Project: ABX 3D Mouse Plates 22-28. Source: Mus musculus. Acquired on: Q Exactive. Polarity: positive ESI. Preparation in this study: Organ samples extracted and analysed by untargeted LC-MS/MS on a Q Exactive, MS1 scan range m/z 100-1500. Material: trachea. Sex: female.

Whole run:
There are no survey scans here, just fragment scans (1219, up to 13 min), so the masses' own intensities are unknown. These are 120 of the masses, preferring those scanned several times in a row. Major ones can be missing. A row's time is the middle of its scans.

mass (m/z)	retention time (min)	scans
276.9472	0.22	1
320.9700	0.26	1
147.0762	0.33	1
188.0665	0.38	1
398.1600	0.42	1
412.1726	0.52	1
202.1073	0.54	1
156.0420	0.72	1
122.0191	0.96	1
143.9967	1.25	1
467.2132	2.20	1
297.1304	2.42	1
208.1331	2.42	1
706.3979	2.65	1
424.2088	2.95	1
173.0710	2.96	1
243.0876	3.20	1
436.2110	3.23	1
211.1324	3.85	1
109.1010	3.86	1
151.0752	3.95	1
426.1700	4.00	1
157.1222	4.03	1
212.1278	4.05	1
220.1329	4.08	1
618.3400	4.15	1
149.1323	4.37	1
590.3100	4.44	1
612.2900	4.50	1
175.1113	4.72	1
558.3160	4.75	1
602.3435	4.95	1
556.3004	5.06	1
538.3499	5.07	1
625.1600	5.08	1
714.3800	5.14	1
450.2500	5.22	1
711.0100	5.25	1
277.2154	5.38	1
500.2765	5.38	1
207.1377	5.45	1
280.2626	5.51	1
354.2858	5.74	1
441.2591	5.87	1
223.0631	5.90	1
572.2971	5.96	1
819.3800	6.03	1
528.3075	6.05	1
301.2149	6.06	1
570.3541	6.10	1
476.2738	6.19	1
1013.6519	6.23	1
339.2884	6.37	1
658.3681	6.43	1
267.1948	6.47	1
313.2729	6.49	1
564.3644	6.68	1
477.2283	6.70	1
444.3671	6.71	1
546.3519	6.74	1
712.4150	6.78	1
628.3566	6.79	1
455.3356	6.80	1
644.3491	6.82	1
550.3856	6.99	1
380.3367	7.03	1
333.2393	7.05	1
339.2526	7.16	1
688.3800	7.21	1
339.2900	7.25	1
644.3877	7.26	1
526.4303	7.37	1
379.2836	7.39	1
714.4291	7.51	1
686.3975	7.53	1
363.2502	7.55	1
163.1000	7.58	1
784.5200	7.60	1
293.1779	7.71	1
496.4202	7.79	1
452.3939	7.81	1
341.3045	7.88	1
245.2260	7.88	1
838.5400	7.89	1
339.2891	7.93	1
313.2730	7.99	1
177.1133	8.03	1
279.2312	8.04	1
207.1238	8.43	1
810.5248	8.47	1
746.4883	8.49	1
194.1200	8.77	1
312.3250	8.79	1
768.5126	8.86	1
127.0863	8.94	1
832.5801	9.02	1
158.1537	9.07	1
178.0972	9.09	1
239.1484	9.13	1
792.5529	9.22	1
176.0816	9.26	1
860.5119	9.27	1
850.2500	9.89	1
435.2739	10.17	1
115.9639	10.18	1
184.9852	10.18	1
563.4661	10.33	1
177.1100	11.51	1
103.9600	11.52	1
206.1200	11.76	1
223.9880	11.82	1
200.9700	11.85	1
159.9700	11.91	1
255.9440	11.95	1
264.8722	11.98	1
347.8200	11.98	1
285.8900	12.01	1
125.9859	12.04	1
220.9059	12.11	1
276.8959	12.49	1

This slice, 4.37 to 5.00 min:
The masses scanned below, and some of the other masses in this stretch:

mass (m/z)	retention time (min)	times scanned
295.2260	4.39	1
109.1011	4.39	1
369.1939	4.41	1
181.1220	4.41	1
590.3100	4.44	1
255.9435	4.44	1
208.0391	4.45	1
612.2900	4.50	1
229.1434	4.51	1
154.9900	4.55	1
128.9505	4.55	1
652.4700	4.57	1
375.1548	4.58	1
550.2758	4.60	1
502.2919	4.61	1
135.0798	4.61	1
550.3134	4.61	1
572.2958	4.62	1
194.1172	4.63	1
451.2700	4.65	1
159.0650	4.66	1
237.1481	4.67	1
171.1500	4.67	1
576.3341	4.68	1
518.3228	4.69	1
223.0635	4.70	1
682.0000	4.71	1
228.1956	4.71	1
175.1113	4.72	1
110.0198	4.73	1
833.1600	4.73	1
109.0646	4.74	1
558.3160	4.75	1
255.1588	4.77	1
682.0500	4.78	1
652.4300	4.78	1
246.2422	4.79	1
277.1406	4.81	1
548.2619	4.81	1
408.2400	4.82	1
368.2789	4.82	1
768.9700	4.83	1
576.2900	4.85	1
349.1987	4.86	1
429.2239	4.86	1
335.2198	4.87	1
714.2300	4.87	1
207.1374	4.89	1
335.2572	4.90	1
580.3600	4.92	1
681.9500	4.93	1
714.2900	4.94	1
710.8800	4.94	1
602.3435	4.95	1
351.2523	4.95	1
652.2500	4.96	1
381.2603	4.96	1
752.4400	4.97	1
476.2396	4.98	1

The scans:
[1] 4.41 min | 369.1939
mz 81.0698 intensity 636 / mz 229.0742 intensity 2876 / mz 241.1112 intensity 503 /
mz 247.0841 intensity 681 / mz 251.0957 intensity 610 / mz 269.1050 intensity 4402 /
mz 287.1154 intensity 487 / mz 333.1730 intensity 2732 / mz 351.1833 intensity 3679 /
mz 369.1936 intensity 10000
Neutral losses: H2O to 351.1833, 2 H2O to 333.1730. Small ions: 81.0698 C6H9+. Ranked ion formulas (unconfirmed): C16H33O7S+ 0.33. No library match.

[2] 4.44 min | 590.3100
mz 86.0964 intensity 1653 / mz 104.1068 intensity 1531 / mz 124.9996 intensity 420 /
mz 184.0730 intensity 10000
Tentative composition C28H49NO10P+.
Fragment ions:
86.0964: C5H12N+
104.1068: C5H14NO+
124.9996: C2H6O4P+
184.0730: C5H15NO4P+
Possible structures (probability):
2-(prostaglandin G2)-glycero-3-phosphocholine, CCCCCC(C=CC1C2CC(OO2)C1CC=CCCCC(=O)OC(CO)COP(=O)([O-])OCC[N+](C)(C)C)OO as [M+H-H2O]+, p=0.07
CCC=CCC(O)C=CC1C2CC(OO2)C1CC=CCCCC(=O)OC(CO)COP(=O)([O-])OCC[N+](C)(C)C as [M+H]+ (in silico), p=0.04
not listed, p=0.89

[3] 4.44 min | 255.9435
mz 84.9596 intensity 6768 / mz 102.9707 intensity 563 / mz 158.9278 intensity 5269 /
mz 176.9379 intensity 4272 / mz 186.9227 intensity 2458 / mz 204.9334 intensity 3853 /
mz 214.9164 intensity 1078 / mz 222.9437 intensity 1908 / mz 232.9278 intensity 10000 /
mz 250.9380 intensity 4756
Likely inorganic or metal-containing ion.

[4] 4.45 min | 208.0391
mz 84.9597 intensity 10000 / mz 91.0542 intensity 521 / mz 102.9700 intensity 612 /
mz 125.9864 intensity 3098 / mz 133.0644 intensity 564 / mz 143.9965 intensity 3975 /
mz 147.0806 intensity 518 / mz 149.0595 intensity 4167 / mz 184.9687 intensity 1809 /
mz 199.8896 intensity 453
Likely inorganic or metal-containing ion.

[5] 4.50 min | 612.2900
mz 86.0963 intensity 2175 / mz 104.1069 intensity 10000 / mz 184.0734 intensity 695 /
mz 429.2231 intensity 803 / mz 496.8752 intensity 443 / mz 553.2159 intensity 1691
Tentative composition C28H48NNaO10P+.
Fragment ions:
86.0963: C5H12N+
104.1069: C5H14NO+
553.2159: C25H39NaO10P+

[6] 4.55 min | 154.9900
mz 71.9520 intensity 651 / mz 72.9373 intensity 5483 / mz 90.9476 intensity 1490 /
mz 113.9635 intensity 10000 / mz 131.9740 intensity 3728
Likely inorganic or metal-containing ion.

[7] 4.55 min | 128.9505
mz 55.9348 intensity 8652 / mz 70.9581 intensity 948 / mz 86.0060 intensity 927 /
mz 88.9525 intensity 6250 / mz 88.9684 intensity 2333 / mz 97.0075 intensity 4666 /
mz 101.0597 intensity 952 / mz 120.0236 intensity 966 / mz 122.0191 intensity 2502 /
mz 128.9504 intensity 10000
Likely inorganic or metal-containing ion.

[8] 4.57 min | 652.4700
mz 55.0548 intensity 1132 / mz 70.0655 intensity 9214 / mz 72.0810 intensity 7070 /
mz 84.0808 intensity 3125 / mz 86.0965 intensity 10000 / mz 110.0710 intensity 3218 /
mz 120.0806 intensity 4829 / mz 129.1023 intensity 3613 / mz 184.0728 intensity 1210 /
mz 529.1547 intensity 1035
Small ions: 129.1023 C6H13N2O+, 120.0806 C8H10N+, 110.0710 C5H8N3+, 86.0965 C5H12N+, 84.0808 C5H10N+, 72.0810 C4H10N+, 70.0655 C4H8N+, 55.0548 C4H7+. Often a marker: 120.0806 (phenylalanine immonium), 110.0710 (histidine immonium), 84.0808 (lysine or pipecolate immonium); isomers are possible. No formula scored well. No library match.

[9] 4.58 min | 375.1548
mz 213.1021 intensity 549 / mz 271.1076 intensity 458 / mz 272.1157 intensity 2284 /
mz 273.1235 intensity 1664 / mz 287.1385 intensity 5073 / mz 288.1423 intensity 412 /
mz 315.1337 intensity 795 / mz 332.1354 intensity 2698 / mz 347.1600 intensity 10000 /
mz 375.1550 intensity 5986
C19H23N2O6+; most likely C19H22N2O6 as [M+H]+. No structure assigned.
Fragment ions:
213.1021: C13H13N2O+
271.1076: C15H15N2O3+
272.1157: C15H16N2O3+•
273.1235: C15H17N2O3+
287.1385: C16H19N2O3+
315.1337: C17H19N2O4+
332.1354: C17H20N2O5+•
347.1600: C18H23N2O5+
375.1550: C19H23N2O6+ (precursor)
Possible structures for C19H22N2O6 [M+H]+ (probability):
Cc1c(C=O)[nH]c(Cc2[nH]c(C=O)c(C)c2CCC(=O)O)c1CCC(=O)O, p=0.27
COC(=O)CCc1c(C=O)[nH]c(C=C2NC(=O)C(CCC(=O)O)=C2C)c1C (in silico), p=0.04
COC(=O)CCc1c(C=C2NC(=O)C(C)=C2CCC(=O)O)[nH]c(C=O)c1C (in silico), p=0.03
not listed, p=0.66

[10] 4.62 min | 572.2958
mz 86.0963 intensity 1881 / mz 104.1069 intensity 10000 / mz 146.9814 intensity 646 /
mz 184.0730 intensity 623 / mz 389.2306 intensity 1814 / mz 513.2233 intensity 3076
Tentative composition C26H48NNaO9P+.
Fragment ions:
86.0963: C5H12N+
104.1069: C5H14NO+
146.9814: C2H5NaO4P+
513.2233: C23H39NaO9P+

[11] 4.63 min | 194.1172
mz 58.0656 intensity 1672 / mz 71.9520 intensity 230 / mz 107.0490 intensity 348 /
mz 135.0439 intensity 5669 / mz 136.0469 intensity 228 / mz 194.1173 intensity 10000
[M]+ of C11H16NO2; best candidate, uncertain: (4-carboxyphenyl)methyl-trimethylazanium, C[N+](C)(C)Cc1ccc(C(=O)O)cc1.
Fragment ions:
58.0656: C3H8N+
107.0490: C7H7O+
135.0439: C8H7O2+
194.1173: C11H16NO2+ (precursor)
Possible structures for C11H16NO2 [M]+ (probability):
(4-carboxyphenyl)methyl-trimethylazanium, C[N+](C)(C)Cc1ccc(C(=O)O)cc1, p=0.57
(3-carboxyphenyl)methyl-trimethylazanium, C[N+](C)(C)Cc1cccc(C(=O)O)c1, p=0.06
not listed, p=0.37

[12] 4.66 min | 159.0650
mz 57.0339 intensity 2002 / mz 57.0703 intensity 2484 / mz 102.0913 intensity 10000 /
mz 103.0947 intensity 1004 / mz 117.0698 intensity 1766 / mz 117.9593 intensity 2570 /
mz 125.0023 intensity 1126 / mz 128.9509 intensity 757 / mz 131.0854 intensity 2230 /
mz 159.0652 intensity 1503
Tentative composition C7H11O4+. A better scan would help confirm this.

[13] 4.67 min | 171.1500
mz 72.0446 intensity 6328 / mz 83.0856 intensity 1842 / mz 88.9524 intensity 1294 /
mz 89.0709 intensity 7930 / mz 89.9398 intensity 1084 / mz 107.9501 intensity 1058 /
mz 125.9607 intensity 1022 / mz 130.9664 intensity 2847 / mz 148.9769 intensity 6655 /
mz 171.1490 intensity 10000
[M+H]+ of C9H18N2O; best candidate, uncertain: 3-Cyclohexyl-1,1-dimethylurea, CN(C)C(=O)NC1CCCCC1.
Fragment ions:
72.0446: C3H6NO+
83.0856: C6H11+
89.0709: C3H9N2O+
171.1490: C9H19N2O+ (precursor)
Possible structures for C9H18N2O [M+H]+ (probability):
3-Cyclohexyl-1,1-dimethylurea, CN(C)C(=O)NC1CCCCC1, p=0.59
not listed, p=0.41

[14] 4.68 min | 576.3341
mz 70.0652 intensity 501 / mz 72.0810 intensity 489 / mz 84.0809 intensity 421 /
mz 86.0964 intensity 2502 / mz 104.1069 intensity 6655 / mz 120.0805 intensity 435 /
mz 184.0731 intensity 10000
Small ions: 104.1069 C5H14NO+, 86.0964 C5H12N+, 70.0652 C4H8N+. Often a marker: 104.1069 (choline); isomers are possible. Ranked ion formulas (unconfirmed): C26H51NNaO11+ 0.21; C32H50NO6S+ 0.13. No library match.

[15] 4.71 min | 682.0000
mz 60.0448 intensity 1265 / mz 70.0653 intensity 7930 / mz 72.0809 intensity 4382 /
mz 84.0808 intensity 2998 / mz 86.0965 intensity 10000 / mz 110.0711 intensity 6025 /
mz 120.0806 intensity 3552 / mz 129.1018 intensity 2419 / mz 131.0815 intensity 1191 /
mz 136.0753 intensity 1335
Small ions: 136.0753 C8H10NO+, 131.0815 C5H11N2O2+, 120.0806 C8H10N+, 110.0711 C5H8N3+, 86.0965 C5H12N+, 84.0808 C5H10N+, 72.0809 C4H10N+, 70.0653 C4H8N+, 60.0448 C2H6NO+. Often a marker: 120.0806 (phenylalanine immonium), 110.0711 (histidine immonium), 86.0965 (leucine or isoleucine immonium); isomers are possible. No formula scored well. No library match.

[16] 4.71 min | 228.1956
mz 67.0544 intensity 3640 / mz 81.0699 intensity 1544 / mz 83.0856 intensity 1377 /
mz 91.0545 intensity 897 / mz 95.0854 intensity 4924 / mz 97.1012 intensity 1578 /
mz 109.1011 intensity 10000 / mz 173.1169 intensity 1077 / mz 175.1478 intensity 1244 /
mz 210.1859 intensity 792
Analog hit: gabapentin | NCC1(CC(=O)O)CCCCC1 | [M+H]+ | delta +56.0626 | +C4H8. So [M+H]+ of C13H25NO2. The link is tentative.
Fragment ions:
67.0544: C5H7+
81.0699: C6H9+
83.0856: C6H11+
91.0545: C7H7+
95.0854: C7H11+
109.1011: C8H13+
175.1478: C13H19+
210.1859: C13H24NO+

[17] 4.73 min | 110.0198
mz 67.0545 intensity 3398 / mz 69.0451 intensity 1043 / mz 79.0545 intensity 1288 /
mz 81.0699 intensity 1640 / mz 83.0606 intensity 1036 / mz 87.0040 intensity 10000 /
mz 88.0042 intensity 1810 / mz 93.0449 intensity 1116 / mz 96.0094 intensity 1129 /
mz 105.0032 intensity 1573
Likely inorganic or metal-containing ion. A better scan would help confirm this.

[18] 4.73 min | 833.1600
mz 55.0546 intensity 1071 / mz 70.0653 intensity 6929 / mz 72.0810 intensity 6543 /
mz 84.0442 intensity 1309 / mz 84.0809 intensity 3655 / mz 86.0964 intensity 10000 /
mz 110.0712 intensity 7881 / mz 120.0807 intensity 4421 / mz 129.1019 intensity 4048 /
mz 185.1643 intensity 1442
Small ions: 129.1019 C6H13N2O+, 120.0807 C8H10N+, 110.0712 C5H8N3+, 86.0964 C5H12N+, 84.0809 C5H10N+, 84.0442 C4H6NO+, 72.0810 C4H10N+, 70.0653 C4H8N+, 55.0546 C4H7+. Often a marker: 120.0807 (phenylalanine immonium), 110.0712 (histidine immonium), 86.0964 (leucine or isoleucine immonium); isomers are possible. No formula scored well. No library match.

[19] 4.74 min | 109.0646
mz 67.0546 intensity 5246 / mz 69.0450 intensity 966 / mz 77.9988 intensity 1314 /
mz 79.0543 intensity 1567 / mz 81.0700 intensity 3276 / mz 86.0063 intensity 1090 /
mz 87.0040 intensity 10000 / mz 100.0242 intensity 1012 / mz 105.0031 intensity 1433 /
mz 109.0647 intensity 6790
Composition C7H9O+; not identified further. A better scan would help confirm this.

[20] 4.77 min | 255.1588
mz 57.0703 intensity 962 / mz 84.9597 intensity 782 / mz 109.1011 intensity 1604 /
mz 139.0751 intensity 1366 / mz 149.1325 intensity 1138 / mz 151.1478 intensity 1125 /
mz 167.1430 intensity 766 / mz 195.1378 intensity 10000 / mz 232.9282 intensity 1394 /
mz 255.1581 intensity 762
C14H23O4+; most likely C14H22O4 as [M+H]+. No structure assigned.
Fragment ions:
57.0703: C4H9+
109.1011: C8H13+
139.0751: C8H11O2+
149.1325: C11H17+
151.1478: C11H19+
167.1430: C11H19O+
195.1378: C12H19O2+
255.1581: C14H23O4+ (precursor)

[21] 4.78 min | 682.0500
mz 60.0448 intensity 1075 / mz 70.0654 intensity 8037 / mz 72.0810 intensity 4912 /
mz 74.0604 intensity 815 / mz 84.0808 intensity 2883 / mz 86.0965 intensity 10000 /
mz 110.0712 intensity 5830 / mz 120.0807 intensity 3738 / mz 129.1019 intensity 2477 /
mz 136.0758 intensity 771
Small ions: 136.0758 C8H10NO+, 129.1019 C6H13N2O+, 120.0807 C8H10N+, 110.0712 C5H8N3+, 86.0965 C5H12N+, 84.0808 C5H10N+, 74.0604 C3H8NO+, 72.0810 C4H10N+, 70.0654 C4H8N+, 60.0448 C2H6NO+. Often a marker: 120.0807 (phenylalanine immonium), 110.0712 (histidine immonium), 84.0808 (lysine or pipecolate immonium); isomers are possible. No formula scored well. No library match.

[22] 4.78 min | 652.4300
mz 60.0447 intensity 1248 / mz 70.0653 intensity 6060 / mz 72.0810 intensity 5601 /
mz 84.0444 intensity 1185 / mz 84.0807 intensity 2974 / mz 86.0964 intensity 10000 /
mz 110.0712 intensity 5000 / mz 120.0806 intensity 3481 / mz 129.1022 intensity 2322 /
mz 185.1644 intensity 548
Small ions: 129.1022 C6H13N2O+, 120.0806 C8H10N+, 110.0712 C5H8N3+, 86.0964 C5H12N+, 84.0807 C5H10N+, 84.0444 C4H6NO+, 72.0810 C4H10N+, 70.0653 C4H8N+, 60.0447 C2H6NO+. Often a marker: 120.0806 (phenylalanine immonium), 110.0712 (histidine immonium), 86.0964 (leucine or isoleucine immonium); isomers are possible. Ranked ion formulas (unconfirmed): C38H58N3O6+ 0.09. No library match.

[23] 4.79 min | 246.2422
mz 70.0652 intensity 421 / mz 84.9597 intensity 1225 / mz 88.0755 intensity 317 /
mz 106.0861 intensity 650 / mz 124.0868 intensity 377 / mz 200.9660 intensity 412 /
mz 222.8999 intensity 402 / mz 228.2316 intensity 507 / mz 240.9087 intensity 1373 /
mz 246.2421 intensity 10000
Tentative composition C14H32NO2+.

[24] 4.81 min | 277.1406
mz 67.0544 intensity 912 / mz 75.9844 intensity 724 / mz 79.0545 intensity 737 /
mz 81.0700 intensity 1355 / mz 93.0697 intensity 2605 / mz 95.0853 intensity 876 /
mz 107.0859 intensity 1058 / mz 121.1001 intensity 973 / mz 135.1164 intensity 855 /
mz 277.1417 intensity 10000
Comes out with scan 20, and the two masses fit one molecule, C14H22O4, as [M+H]+ there and [M+Na]+ here. The ion is then C14H22NaO4+.
Fragment ions:
67.0544: C5H7+
79.0545: C6H7+
81.0700: C6H9+
93.0697: C7H9+
95.0853: C7H11+
107.0859: C8H11+
121.1001: C9H13+
135.1164: C10H15+
277.1417: C14H22NaO4+ (precursor)

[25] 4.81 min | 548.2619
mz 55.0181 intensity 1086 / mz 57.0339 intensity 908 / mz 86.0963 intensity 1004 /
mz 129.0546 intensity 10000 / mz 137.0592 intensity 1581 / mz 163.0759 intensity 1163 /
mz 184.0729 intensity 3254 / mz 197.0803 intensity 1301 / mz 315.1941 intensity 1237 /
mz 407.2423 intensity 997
Small ions: 129.0546 C6H9O3+, 86.0963 C5H12N+, 57.0339 C3H5O+, 55.0181 C3H3O+. Ranked ion formulas (unconfirmed): C25H43NO10P+ 0.31; C32H38NO7+ 0.09. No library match.

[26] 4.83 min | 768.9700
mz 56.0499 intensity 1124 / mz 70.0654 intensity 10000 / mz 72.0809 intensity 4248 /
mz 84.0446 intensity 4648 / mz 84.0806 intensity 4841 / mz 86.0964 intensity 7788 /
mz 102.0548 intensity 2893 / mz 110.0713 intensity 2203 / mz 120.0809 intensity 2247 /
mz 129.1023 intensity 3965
Small ions: 129.1023 C6H13N2O+, 120.0809 C8H10N+, 110.0713 C5H8N3+, 102.0548 C4H8NO2+, 86.0964 C5H12N+, 84.0806 C5H10N+, 84.0446 C4H6NO+, 72.0809 C4H10N+, 70.0654 C4H8N+, 56.0499 C3H6N+. Often a marker: 120.0809 (phenylalanine immonium), 110.0713 (histidine immonium), 86.0964 (leucine or isoleucine immonium); isomers are possible. No formula scored well. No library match.

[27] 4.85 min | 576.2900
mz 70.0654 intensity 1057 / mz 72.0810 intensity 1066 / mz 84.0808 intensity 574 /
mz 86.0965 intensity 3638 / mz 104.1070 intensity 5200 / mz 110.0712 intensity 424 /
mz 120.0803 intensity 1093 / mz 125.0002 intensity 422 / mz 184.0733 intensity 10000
Tentative composition C25H48NNaO10P+. This ion alone may not settle the call.
Fragment ions:
70.0654: C4H8N+
72.0810: C4H10N+
84.0808: C5H10N+
86.0965: C5H12N+
104.1070: C5H14NO+
120.0803: C8H10N+

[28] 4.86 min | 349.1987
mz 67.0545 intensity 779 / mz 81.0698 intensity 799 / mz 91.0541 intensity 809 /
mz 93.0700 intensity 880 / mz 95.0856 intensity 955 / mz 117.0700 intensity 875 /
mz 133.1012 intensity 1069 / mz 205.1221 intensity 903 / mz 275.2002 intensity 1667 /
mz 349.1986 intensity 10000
Composition C20H29O5+; not identified further. A better scan would help confirm this.
Fragment ions:
67.0545: C5H7+
81.0698: C6H9+
91.0541: C7H7+
93.0700: C7H9+
95.0856: C7H11+
117.0700: C9H9+
133.1012: C10H13+
205.1221: C13H17O2+
275.2002: C18H27O2+
349.1986: C20H29O5+ (precursor)

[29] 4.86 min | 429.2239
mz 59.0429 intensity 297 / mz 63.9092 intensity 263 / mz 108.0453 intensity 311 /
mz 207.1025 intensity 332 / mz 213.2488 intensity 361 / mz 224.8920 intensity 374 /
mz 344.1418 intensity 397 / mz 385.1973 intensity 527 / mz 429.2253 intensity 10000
Tentative composition C23H34NaO6+. A better scan would help confirm this.

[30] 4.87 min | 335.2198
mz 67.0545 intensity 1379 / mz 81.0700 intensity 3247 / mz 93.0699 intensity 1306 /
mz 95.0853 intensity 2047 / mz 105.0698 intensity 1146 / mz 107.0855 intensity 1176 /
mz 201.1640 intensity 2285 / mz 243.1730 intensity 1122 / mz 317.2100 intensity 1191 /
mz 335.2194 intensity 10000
Neutral losses: H2O to 317.2100. Ranked ion formulas (unconfirmed): C20H31O4+ 0.85. Assuming C20H31O4+: assigned ions: 317.2100 C20H29O3+, 201.1640 C15H21+, 107.0855 C8H11+, 105.0698 C8H9+, 95.0853 C7H11+, 93.0699 C7H9+, 81.0700 C6H9+, 67.0545 C5H7+. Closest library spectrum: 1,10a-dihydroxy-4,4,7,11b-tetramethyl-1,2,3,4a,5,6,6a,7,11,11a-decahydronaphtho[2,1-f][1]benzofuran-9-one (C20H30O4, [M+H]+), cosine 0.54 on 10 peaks; too weak to name it.

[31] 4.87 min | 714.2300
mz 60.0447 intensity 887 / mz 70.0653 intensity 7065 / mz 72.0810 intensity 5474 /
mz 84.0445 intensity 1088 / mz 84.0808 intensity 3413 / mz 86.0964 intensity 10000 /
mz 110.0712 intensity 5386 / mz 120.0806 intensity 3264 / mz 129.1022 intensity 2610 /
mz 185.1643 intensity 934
Small ions: 129.1022 C6H13N2O+, 120.0806 C8H10N+, 110.0712 C5H8N3+, 86.0964 C5H12N+, 84.0808 C5H10N+, 84.0445 C4H6NO+, 72.0810 C4H10N+, 70.0653 C4H8N+, 60.0447 C2H6NO+. Often a marker: 120.0806 (phenylalanine immonium), 110.0712 (histidine immonium), 86.0964 (leucine or isoleucine immonium); isomers are possible. Ranked ion formulas (unconfirmed): C25H40N5O19+ 0.20. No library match.

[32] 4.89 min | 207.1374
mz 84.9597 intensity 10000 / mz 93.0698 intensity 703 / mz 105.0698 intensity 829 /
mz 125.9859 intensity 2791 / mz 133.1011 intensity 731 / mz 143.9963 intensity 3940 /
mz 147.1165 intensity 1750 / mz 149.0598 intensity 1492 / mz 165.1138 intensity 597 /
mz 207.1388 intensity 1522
Composition C13H19O2+; not identified further. A better scan would help confirm this. Much of the strong signal is not assigned to this ion.

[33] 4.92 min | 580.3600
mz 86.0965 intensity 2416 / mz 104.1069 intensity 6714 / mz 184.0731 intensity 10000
C28H55NO9P+; most likely C28H54NO9P as [M+H]+. No structure assigned. Class: Glycerophospholipids.
Fragment ions:
86.0965: C5H12N+
104.1069: C5H14NO+
184.0731: C5H15NO4P+

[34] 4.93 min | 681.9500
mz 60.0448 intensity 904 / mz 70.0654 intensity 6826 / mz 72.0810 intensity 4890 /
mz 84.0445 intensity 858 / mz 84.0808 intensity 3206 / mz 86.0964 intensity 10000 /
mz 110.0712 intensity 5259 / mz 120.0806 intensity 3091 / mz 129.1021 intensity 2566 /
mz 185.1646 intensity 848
Small ions: 129.1021 C6H13N2O+, 120.0806 C8H10N+, 110.0712 C5H8N3+, 86.0964 C5H12N+, 84.0808 C5H10N+, 84.0445 C4H6NO+, 72.0810 C4H10N+, 70.0654 C4H8N+, 60.0448 C2H6NO+. Often a marker: 120.0806 (phenylalanine immonium), 110.0712 (histidine immonium), 86.0964 (leucine or isoleucine immonium); isomers are possible. No formula scored well. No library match.

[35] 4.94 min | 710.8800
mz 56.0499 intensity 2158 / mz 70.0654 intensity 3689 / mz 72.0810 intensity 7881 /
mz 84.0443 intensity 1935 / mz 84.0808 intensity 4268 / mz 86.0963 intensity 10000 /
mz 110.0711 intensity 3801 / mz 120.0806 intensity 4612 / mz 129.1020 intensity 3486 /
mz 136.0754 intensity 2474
Small ions: 136.0754 C8H10NO+, 129.1020 C6H13N2O+, 120.0806 C8H10N+, 110.0711 C5H8N3+, 86.0963 C5H12N+, 84.0808 C5H10N+, 84.0443 C4H6NO+, 72.0810 C4H10N+, 70.0654 C4H8N+, 56.0499 C3H6N+. Often a marker: 136.0754 (tyrosine immonium), 120.0806 (phenylalanine immonium), 110.0711 (histidine immonium); isomers are possible. No formula scored well. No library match.

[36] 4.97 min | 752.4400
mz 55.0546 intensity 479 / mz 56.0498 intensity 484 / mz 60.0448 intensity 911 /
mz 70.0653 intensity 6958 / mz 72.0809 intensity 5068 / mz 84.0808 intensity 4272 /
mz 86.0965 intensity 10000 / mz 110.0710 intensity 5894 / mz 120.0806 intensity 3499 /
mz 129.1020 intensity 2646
Small ions: 129.1020 C6H13N2O+, 120.0806 C8H10N+, 110.0710 C5H8N3+, 86.0965 C5H12N+, 84.0808 C5H10N+, 72.0809 C4H10N+, 70.0653 C4H8N+, 60.0448 C2H6NO+. Often a marker: 120.0806 (phenylalanine immonium), 110.0710 (histidine immonium), 84.0808 (lysine or pipecolate immonium); isomers are possible. No formula scored well. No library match.

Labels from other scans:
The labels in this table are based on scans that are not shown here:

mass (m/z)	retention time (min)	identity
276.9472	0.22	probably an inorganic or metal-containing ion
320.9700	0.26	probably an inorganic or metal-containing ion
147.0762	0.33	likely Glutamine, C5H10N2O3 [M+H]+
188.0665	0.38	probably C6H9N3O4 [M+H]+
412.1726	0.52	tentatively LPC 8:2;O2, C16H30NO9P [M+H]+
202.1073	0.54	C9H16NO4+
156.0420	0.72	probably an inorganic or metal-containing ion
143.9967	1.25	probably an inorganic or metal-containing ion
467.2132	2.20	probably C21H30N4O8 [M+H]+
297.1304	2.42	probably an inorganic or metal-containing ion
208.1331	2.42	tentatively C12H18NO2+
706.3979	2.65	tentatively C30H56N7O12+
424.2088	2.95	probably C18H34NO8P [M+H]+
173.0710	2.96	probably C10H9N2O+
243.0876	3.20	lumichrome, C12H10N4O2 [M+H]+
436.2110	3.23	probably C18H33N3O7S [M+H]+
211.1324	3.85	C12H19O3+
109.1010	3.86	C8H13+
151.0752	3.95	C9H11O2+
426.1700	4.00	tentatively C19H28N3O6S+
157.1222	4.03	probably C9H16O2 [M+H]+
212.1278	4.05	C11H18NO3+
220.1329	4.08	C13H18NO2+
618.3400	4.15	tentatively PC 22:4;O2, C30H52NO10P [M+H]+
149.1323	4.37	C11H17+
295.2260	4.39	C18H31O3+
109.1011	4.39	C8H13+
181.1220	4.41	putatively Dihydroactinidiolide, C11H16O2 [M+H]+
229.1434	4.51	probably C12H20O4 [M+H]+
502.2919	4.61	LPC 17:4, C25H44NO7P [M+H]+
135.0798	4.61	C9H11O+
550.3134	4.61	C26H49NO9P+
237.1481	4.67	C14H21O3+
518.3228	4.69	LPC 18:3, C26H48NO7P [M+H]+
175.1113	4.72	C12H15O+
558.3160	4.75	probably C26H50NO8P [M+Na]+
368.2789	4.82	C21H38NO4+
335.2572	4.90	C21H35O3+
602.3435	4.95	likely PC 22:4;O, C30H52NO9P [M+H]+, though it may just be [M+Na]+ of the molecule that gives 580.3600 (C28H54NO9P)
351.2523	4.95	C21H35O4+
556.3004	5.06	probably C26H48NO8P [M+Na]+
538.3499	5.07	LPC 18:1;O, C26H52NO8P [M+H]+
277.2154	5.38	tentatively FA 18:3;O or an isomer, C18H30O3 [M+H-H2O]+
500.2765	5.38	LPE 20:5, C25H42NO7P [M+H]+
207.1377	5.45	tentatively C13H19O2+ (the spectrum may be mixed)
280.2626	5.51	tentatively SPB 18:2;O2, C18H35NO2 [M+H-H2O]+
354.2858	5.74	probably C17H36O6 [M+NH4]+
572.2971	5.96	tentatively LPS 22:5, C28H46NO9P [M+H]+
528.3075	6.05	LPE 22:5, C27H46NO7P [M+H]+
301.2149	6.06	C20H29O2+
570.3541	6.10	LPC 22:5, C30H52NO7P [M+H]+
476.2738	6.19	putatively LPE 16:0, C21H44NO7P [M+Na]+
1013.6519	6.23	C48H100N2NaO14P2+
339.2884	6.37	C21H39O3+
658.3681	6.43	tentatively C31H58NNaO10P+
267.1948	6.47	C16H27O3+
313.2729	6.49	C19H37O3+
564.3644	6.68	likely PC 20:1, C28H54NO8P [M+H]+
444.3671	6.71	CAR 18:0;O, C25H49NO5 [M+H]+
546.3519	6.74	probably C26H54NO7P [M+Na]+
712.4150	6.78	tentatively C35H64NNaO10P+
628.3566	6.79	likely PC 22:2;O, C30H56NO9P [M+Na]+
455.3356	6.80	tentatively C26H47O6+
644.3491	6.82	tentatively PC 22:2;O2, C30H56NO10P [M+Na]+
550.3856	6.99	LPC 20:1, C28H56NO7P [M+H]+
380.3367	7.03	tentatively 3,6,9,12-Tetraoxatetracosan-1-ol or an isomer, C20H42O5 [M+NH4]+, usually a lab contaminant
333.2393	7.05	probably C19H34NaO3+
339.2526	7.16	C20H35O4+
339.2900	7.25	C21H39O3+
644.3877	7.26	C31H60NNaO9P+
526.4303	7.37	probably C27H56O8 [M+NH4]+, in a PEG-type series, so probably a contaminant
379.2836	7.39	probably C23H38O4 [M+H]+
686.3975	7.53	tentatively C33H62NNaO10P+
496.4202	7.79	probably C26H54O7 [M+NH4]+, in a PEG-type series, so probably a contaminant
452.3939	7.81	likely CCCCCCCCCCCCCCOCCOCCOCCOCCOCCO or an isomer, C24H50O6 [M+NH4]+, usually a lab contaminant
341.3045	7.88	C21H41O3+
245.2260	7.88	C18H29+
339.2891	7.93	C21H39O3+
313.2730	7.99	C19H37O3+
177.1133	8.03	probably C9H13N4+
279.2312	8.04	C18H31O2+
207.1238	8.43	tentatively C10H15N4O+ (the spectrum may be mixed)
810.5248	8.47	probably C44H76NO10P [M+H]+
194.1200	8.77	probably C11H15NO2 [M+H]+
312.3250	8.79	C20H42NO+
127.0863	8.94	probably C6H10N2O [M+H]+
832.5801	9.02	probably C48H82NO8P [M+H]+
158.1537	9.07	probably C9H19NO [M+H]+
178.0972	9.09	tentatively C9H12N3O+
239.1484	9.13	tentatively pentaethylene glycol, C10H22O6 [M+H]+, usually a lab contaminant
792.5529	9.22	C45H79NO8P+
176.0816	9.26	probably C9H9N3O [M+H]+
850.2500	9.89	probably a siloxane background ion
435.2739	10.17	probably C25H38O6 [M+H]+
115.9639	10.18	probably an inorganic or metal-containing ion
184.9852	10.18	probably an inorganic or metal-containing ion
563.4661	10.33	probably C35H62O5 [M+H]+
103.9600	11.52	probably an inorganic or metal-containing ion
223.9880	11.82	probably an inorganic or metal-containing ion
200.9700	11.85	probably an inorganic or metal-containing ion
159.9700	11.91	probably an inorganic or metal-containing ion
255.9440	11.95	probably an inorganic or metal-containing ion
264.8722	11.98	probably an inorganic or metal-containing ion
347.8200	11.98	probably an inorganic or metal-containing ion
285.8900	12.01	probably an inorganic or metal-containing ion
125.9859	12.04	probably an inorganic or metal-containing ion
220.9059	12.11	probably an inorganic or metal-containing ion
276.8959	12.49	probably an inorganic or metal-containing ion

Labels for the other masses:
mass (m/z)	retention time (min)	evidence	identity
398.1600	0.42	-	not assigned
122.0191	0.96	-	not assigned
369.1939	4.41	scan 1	not assigned
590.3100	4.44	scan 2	tentatively C28H49NO10P+
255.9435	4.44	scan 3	probably an inorganic or metal-containing ion
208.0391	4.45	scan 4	probably an inorganic or metal-containing ion
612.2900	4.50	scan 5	tentatively C28H48NNaO10P+
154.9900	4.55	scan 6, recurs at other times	probably an inorganic or metal-containing ion (perhaps background, or a peak's tail)
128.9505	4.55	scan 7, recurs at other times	probably an inorganic or metal-containing ion (perhaps background, or a peak's tail)
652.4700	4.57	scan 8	not assigned
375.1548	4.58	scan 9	probably C19H22N2O6 [M+H]+
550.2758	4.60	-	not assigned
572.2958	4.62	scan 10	tentatively C26H48NNaO9P+
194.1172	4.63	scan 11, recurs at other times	tentatively (4-carboxyphenyl)methyl-trimethylazanium, C11H16NO2 [M]+, usually a lab contaminant (perhaps background, or a peak's tail)
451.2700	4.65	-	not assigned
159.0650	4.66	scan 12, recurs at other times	tentatively C7H11O4+ (perhaps background, or a peak's tail)
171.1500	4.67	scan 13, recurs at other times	tentatively 3-Cyclohexyl-1,1-dimethylurea, C9H18N2O [M+H]+ (perhaps background, or a peak's tail)
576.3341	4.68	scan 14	not assigned
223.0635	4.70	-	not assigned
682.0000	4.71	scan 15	not assigned
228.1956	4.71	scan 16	probably C13H25NO2 [M+H]+
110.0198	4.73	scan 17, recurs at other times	probably an inorganic or metal-containing ion (perhaps background, or a peak's tail)
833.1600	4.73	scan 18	not assigned
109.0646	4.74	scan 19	probably C7H9O+
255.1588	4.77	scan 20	probably C14H22O4 [M+H]+
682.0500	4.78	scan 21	not assigned
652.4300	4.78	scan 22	not assigned
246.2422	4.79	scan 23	tentatively C14H32NO2+
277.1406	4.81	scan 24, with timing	probably [M+Na]+ of the molecule that gives 255.1588 (C14H22O4)
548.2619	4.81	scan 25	not assigned
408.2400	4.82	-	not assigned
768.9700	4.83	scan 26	not assigned
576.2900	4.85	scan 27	tentatively C25H48NNaO10P+
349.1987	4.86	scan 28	probably C20H29O5+
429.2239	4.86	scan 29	tentatively C23H34NaO6+
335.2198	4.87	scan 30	not assigned
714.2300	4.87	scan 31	not assigned
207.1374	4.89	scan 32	probably C13H19O2+ (the spectrum may be mixed)
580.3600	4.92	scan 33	probably C28H54NO9P [M+H]+
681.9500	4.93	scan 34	not assigned
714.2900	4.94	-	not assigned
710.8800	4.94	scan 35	not assigned
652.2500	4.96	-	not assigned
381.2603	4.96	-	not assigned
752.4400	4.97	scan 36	not assigned
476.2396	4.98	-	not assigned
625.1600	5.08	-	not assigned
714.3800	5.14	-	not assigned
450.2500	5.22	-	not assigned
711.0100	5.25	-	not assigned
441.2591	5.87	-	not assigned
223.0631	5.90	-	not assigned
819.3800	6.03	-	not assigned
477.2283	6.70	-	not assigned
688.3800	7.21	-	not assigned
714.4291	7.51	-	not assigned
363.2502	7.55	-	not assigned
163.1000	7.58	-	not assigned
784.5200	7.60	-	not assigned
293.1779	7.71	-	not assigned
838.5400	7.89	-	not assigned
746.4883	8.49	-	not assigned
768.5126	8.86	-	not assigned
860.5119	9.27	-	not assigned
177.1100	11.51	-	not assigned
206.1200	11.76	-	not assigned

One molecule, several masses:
- At 4.77 min, 2 masses probably come from one molecule, C14H22O4: 255.1588 [M+H]+ and 277.1406 [M+Na]+.